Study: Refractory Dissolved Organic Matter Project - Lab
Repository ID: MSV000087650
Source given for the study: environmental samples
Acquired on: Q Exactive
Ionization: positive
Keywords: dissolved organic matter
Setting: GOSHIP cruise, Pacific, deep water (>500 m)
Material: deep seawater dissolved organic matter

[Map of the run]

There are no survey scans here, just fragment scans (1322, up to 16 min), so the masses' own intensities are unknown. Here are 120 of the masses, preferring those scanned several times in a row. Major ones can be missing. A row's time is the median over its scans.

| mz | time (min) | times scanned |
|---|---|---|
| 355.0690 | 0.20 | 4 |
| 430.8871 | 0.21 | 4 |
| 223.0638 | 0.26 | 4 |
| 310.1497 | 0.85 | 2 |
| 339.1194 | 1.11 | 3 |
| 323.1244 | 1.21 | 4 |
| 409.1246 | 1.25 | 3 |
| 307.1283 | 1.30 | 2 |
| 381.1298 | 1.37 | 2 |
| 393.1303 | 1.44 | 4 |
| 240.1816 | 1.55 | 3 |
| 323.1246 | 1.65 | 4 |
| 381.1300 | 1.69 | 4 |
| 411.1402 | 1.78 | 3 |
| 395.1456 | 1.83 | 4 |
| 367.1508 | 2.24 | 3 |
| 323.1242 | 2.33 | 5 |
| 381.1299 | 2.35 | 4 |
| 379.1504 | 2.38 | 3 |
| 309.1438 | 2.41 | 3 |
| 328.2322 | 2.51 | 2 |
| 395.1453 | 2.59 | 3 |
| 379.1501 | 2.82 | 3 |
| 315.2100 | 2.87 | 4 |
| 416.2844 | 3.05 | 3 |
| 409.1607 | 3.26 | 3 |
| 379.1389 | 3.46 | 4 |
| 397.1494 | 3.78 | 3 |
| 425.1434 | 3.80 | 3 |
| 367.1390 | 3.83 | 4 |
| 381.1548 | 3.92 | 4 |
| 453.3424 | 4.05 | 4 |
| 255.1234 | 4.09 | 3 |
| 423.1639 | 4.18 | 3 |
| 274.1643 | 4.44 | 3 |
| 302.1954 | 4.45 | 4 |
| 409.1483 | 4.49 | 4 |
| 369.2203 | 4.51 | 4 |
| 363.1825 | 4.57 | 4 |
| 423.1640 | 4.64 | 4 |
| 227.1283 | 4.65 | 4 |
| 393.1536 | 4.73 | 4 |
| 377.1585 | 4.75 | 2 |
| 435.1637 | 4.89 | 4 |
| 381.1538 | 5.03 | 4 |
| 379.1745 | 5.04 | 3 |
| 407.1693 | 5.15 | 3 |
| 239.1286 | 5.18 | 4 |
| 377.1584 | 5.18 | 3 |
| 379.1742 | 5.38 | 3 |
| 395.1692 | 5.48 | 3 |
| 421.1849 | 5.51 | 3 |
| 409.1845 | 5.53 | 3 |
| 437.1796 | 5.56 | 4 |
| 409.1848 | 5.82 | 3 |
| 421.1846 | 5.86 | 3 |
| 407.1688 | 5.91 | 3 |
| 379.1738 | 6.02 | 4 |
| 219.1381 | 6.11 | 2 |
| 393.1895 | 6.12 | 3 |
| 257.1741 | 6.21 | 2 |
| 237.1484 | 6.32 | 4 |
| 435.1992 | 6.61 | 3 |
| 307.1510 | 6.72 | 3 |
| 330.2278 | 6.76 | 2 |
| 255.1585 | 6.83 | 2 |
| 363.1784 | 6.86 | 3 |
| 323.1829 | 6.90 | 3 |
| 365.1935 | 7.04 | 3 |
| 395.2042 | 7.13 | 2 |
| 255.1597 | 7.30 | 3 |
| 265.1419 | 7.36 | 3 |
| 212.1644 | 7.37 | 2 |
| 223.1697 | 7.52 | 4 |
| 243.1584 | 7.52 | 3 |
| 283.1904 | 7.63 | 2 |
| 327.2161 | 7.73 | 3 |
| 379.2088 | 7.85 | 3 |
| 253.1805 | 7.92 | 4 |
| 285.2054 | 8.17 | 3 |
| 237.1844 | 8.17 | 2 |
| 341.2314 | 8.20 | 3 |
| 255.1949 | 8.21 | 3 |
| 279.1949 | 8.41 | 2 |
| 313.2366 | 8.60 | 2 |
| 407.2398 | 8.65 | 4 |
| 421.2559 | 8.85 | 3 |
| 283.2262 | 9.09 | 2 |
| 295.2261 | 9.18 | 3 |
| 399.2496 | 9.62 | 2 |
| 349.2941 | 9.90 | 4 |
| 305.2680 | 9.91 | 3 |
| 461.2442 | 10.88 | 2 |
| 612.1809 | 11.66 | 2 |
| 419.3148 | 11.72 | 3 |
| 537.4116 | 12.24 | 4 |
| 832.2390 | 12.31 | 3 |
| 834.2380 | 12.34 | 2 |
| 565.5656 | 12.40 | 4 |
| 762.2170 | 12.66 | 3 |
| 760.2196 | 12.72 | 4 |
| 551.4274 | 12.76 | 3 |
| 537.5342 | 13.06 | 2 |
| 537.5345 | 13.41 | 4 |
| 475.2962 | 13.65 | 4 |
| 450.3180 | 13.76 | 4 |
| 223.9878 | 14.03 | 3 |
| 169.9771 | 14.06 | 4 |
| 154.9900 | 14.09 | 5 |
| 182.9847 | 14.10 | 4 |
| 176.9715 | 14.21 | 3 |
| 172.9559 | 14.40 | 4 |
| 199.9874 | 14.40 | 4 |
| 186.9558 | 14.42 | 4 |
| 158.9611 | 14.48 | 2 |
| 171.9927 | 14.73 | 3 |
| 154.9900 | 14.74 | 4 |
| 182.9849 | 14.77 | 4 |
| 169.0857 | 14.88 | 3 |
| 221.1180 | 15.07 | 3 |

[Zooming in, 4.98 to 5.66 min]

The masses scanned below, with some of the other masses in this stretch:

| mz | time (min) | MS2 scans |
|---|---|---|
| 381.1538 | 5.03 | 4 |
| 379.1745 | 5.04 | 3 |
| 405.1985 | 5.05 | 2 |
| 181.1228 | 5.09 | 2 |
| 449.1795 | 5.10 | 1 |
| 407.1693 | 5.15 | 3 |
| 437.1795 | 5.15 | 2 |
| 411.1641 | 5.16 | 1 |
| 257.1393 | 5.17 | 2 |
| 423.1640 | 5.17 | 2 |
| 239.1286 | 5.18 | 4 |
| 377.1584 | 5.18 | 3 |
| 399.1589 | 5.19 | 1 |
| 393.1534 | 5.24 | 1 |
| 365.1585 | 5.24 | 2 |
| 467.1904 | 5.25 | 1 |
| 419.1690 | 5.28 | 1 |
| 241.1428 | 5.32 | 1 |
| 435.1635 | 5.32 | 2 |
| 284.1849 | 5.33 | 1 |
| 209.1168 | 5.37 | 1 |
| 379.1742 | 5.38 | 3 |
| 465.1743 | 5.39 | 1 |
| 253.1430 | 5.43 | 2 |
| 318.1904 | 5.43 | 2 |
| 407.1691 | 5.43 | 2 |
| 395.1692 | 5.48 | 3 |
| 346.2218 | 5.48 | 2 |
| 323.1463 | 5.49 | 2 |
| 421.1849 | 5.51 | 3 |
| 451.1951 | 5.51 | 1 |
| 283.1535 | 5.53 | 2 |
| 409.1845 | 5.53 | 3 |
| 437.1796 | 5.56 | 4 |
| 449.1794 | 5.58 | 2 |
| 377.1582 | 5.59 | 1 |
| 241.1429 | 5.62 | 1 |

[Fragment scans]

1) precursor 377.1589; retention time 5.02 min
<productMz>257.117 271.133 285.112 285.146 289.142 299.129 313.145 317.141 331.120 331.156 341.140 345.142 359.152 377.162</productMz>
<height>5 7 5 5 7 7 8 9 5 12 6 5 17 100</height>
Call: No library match. No formula scored well.

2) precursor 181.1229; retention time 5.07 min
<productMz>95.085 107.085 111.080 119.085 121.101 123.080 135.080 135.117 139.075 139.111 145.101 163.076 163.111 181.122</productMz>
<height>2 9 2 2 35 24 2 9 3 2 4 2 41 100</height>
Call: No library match. No formula scored well. Neutral losses: H2O to 163.111, CH2O2 to 135.117, C2H4O2 to 121.101. Low-mass fragments fit 163.111 C11H15O+, 135.117 C10H15+, 123.080 C8H11O+, 121.101 C9H13+, 107.085 C8H11+.

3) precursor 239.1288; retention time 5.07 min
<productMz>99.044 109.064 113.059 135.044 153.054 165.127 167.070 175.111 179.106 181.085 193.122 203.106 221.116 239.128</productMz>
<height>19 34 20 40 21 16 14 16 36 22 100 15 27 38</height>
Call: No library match. No formula scored well. Low-mass fragments fit 165.127 C11H17O+, 153.054 C8H9O3+, 113.059 C6H9O2+, 109.064 C7H9O+, 99.044 C5H7O2+.

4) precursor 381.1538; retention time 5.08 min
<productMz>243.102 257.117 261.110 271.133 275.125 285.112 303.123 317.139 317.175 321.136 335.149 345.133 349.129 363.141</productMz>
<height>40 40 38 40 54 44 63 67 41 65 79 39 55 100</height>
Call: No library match. No formula scored well. Neutral losses: 2 H2O to 345.133, CH2O2 to 335.149.

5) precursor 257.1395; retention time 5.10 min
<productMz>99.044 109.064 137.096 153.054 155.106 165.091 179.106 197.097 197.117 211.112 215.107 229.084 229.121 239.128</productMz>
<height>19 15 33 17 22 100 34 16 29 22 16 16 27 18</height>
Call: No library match. No formula scored well. Neutral losses: H2O to 239.128. Low-mass fragments fit 165.091 C10H13O2+, 155.106 C9H15O2+, 153.054 C8H9O3+, 137.096 C9H13O+, 99.044 C5H7O2+.

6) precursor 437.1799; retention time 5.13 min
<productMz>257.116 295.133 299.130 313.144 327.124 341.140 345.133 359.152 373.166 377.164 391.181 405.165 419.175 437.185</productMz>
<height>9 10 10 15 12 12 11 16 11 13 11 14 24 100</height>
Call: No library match. No formula scored well. Neutral losses: C6H12O6 to 257.116.

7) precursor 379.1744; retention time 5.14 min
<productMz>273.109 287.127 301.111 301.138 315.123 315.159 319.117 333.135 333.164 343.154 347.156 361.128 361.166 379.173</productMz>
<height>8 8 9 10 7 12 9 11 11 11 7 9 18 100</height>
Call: Ion formula probably C20H27O7+. A better scan would help confirm this.

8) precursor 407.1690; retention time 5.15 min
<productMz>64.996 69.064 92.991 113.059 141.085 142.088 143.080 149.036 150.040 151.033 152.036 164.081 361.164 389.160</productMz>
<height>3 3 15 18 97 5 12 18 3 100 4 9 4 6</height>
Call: Assigned product ions: 361.164 C20H25O6+, 113.059 C6H9O2+. Ion formula probably C21H27O8+. Much of the strong signal is not assigned to this ion.

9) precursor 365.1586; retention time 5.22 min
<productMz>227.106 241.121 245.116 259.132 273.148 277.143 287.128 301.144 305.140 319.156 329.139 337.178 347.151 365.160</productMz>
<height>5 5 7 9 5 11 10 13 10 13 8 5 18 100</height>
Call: Assigned ions: 277.143 C16H21O4+, 273.148 C17H21O3+, 259.132 C16H19O3+, 245.116 C15H17O3+. C19H25O7+; most likely C19H24O7 as [M+H]+. No structure assigned.

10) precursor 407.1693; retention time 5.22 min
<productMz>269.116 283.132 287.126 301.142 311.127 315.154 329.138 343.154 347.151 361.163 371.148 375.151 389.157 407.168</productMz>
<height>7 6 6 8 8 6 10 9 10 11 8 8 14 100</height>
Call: Peaks explained: 389.157 C21H25O7+, 361.163 C20H25O6+, 329.138 C19H21O5+. C21H27O8+; most likely C21H26O8 as [M+H]+. No structure assigned.

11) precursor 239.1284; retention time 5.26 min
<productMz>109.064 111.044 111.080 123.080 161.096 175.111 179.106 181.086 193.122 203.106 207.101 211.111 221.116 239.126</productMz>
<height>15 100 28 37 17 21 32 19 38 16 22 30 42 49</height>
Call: Fragment formulas: 221.116 C13H17O3+, 111.044 C6H7O2+. Ion formula C13H19O4+; adduct and structure open.

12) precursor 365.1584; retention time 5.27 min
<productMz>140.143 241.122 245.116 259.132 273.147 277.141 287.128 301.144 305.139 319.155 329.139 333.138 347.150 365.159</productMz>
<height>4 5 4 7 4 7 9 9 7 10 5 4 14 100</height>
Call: Peaks explained: 273.147 C17H21O3+, 259.132 C16H19O3+, 241.122 C16H17O2+. C19H25O7+; most likely C19H24O7 as [M+H]+. No structure assigned.

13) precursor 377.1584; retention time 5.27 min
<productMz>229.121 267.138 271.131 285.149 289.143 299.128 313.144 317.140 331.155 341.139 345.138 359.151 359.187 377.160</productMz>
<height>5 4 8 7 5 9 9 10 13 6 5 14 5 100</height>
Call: Ion formula C20H25O7+; adduct and structure open. A better scan would help confirm this.

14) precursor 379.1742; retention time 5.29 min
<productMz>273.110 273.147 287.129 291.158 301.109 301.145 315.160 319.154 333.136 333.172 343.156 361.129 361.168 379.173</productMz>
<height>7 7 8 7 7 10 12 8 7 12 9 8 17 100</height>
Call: Ion formula probably C20H27O7+. A better scan would help confirm this.

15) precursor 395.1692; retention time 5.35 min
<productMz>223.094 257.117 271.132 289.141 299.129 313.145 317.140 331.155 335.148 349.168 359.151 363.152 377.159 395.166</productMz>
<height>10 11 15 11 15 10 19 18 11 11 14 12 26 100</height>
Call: Fragments: 377.159 C20H25O7+, 335.148 C18H23O6+, 289.141 C17H21O4+, 271.132 C17H19O3+. C20H27O8+; most likely C20H26O8 as [M+H]+. No structure assigned.

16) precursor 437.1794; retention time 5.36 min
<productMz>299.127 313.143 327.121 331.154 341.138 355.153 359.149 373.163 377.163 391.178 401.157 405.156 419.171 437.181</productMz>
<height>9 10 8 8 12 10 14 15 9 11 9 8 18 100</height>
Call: Fragments: 373.163 C21H25O6+, 355.153 C21H23O5+, 341.138 C20H21O5+, 313.143 C19H21O4+. Ion formula probably C22H29O9+.

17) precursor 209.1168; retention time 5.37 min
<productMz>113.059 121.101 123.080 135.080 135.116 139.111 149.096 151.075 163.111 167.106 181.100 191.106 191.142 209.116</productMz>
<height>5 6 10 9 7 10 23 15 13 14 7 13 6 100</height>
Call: Assigned product ions: 191.106 C12H15O2+, 167.106 C10H15O2+, 163.111 C11H15O+, 151.075 C9H11O2+, 149.096 C10H13O+, 123.080 C8H11O+. Ion formula C12H17O3+; adduct and structure open.

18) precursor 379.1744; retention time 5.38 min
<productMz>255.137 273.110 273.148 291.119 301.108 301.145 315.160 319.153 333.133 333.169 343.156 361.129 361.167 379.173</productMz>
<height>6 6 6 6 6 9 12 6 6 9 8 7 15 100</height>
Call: Assigned ions: 333.169 C19H25O5+, 319.153 C18H23O5+, 273.110 C16H17O4+. C20H27O7+; most likely C20H26O7 as [M+H]+. No structure assigned.

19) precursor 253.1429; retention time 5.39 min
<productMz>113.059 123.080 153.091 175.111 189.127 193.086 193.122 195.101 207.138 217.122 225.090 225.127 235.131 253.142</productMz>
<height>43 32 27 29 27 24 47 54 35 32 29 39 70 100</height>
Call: Assigned ions: 235.131 C14H19O3+, 195.101 C11H15O3+, 193.122 C12H17O2+, 113.059 C6H9O2+. Ion formula C14H21O4+; adduct and structure open.

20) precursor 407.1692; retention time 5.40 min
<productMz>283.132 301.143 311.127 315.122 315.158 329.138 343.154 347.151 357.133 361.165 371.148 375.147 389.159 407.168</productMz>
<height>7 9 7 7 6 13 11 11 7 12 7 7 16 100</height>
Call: Fragments: 371.148 C21H23O6+, 357.133 C20H21O6+, 315.158 C19H23O4+, 311.127 C19H19O4+, 301.143 C18H21O4+, 283.132 C18H19O3+. C21H27O8+; most likely C21H26O8 as [M+H]+. No structure assigned.

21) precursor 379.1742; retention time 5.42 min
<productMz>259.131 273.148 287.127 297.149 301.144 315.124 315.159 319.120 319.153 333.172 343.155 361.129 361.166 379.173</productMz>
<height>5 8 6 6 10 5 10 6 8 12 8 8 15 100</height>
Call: Ion formula C20H27O7+; adduct and structure open. A better scan would help confirm this.

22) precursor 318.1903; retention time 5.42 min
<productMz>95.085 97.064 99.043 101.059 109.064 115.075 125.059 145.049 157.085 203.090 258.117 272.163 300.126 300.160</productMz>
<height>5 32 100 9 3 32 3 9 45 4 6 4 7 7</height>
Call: Fragment formulas: 157.085 C8H13O3+, 99.043 C5H7O2+. C15H28NO6+; most likely C15H24O6 as [M+NH4]+. No structure assigned.

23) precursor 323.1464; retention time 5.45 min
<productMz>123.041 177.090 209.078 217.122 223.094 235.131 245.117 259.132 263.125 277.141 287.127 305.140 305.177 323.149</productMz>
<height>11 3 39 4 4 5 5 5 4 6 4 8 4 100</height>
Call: Comes out with scan 22, and together they fit one molecule, C15H24O6, as [M+NH4]+ there and [M+Na]+ here. Going by this scan only: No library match. No formula scored well. Neutral losses: CH2O2 to 277.141, C2H4O2 to 263.125.

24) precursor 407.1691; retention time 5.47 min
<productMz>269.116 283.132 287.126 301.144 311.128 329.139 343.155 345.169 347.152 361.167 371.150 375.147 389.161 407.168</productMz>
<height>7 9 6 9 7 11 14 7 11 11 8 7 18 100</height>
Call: Ion formula C21H27O8+; adduct and structure open. A better scan would help confirm this.

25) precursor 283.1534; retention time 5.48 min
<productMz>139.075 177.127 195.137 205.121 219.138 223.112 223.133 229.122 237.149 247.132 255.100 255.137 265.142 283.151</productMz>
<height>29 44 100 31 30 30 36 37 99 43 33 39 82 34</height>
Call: Assigned product ions: 265.142 C15H21O4+, 195.137 C12H19O2+, 177.127 C12H17O+. Tentatively artemisinin, CC1CCC2C(C)C(=O)OC3OC4(C)CCC1C32OO4 (C15H22O5, [M+H]+).
Possible structures for C15H22O5 [M+H]+ (probability): artemisinin, CC1CCC2C(C)C(=O)OC3OC4(C)CCC1C32OO4, p=0.56; CC1CCC2C(C)C(=O)OC2C(C)(C=O)C1CC(=O)O, p=0.04; not listed, p=0.40

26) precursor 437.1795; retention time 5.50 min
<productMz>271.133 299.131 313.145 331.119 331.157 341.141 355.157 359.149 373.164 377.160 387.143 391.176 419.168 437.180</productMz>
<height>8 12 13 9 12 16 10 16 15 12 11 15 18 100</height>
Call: Peaks explained: 419.168 C22H27O8+, 387.143 C21H23O7+, 359.149 C20H23O6+, 271.133 C17H19O3+. C22H29O9+; most likely C22H28O9 as [M+H]+. No structure assigned.

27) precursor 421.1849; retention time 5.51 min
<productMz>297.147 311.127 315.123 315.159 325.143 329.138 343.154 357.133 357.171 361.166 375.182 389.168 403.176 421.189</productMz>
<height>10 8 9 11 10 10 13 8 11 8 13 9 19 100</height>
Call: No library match. No formula scored well.

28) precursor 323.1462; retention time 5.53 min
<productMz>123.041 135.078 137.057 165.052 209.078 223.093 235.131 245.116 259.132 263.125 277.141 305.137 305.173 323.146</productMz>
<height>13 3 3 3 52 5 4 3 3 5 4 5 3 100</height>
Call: Comes out with scan 22, and together they fit one molecule, C15H24O6, as [M+NH4]+ there and [M+Na]+ here. That would make the ion C15H24NaO6+.

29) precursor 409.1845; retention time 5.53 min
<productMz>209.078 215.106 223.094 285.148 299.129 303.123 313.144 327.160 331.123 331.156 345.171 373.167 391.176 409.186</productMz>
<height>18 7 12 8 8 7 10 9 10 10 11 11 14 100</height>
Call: Ion formula probably C21H29O8+. This ion alone may not settle the call.

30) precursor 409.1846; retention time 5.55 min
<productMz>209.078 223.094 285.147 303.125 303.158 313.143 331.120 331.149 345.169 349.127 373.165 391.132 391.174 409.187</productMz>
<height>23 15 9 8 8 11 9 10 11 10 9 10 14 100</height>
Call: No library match. No formula scored well. Neutral losses: H2O to 391.174, CH2O2 + H2O to 345.169.

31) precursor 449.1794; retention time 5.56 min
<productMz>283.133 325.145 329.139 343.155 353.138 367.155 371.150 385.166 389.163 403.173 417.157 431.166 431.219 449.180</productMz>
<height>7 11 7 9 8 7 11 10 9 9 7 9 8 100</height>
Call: Ion formula C23H29O9+; adduct and structure open. A better scan would help confirm this.

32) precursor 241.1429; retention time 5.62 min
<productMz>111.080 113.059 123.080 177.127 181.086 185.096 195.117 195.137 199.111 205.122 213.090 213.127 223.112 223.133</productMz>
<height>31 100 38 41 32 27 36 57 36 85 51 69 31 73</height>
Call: Peaks explained: 223.133 C13H19O3+, 205.122 C13H17O2+, 113.059 C6H9O2+. Ion formula C13H21O4+; adduct and structure open.

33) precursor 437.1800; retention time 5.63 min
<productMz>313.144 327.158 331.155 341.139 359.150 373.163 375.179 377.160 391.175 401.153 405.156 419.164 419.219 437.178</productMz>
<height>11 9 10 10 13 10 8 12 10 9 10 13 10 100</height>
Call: Ion formula C22H29O9+; adduct and structure open. A better scan would help confirm this.

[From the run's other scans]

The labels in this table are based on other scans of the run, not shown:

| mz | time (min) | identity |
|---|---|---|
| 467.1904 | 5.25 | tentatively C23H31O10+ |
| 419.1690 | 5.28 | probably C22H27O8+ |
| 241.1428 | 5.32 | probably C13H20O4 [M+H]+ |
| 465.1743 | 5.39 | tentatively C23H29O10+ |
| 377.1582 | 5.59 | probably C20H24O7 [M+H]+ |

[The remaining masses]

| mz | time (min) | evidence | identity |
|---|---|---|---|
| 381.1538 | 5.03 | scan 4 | no label |
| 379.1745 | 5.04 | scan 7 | tentatively C20H27O7+ |
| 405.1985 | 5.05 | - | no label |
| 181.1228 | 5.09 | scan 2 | no label |
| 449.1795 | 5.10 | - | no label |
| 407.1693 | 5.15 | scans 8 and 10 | probably C21H26O8 [M+H]+ |
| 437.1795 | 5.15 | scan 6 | no label |
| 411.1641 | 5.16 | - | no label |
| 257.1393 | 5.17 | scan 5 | no label |
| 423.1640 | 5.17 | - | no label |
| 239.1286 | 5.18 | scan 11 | C13H19O4+ |
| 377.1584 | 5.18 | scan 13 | probably C20H25O7+ |
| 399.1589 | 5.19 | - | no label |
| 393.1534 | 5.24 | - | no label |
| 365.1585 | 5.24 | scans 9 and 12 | probably C19H24O7 [M+H]+ |
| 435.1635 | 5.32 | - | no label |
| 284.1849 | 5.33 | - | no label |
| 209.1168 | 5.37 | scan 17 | C12H17O3+ |
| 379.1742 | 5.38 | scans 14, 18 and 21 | probably C20H26O7 [M+H]+ |
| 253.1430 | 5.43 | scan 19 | C14H21O4+ |
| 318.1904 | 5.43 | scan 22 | probably C15H24O6 [M+NH4]+ |
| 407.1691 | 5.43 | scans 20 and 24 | probably C21H26O8 [M+H]+ |
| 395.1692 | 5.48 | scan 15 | probably C20H26O8 [M+H]+ |
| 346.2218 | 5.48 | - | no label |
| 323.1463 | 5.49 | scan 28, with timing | probably [M+Na]+ of the molecule that gives 318.1904 (C15H24O6) |
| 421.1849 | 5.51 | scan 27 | no label |
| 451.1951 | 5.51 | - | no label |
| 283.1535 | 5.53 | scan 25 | tentatively artemisinin, C15H22O5 [M+H]+ |
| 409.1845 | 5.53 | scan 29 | tentatively C21H29O8+ |
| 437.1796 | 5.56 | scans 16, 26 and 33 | probably C22H28O9 [M+H]+ |
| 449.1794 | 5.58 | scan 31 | probably C23H29O9+ |
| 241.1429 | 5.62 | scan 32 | C13H21O4+ |

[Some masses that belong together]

- At 5.43 min, 2 masses probably come from one molecule, C15H24O6: 318.1904 [M+NH4]+ and 323.1463 [M+Na]+.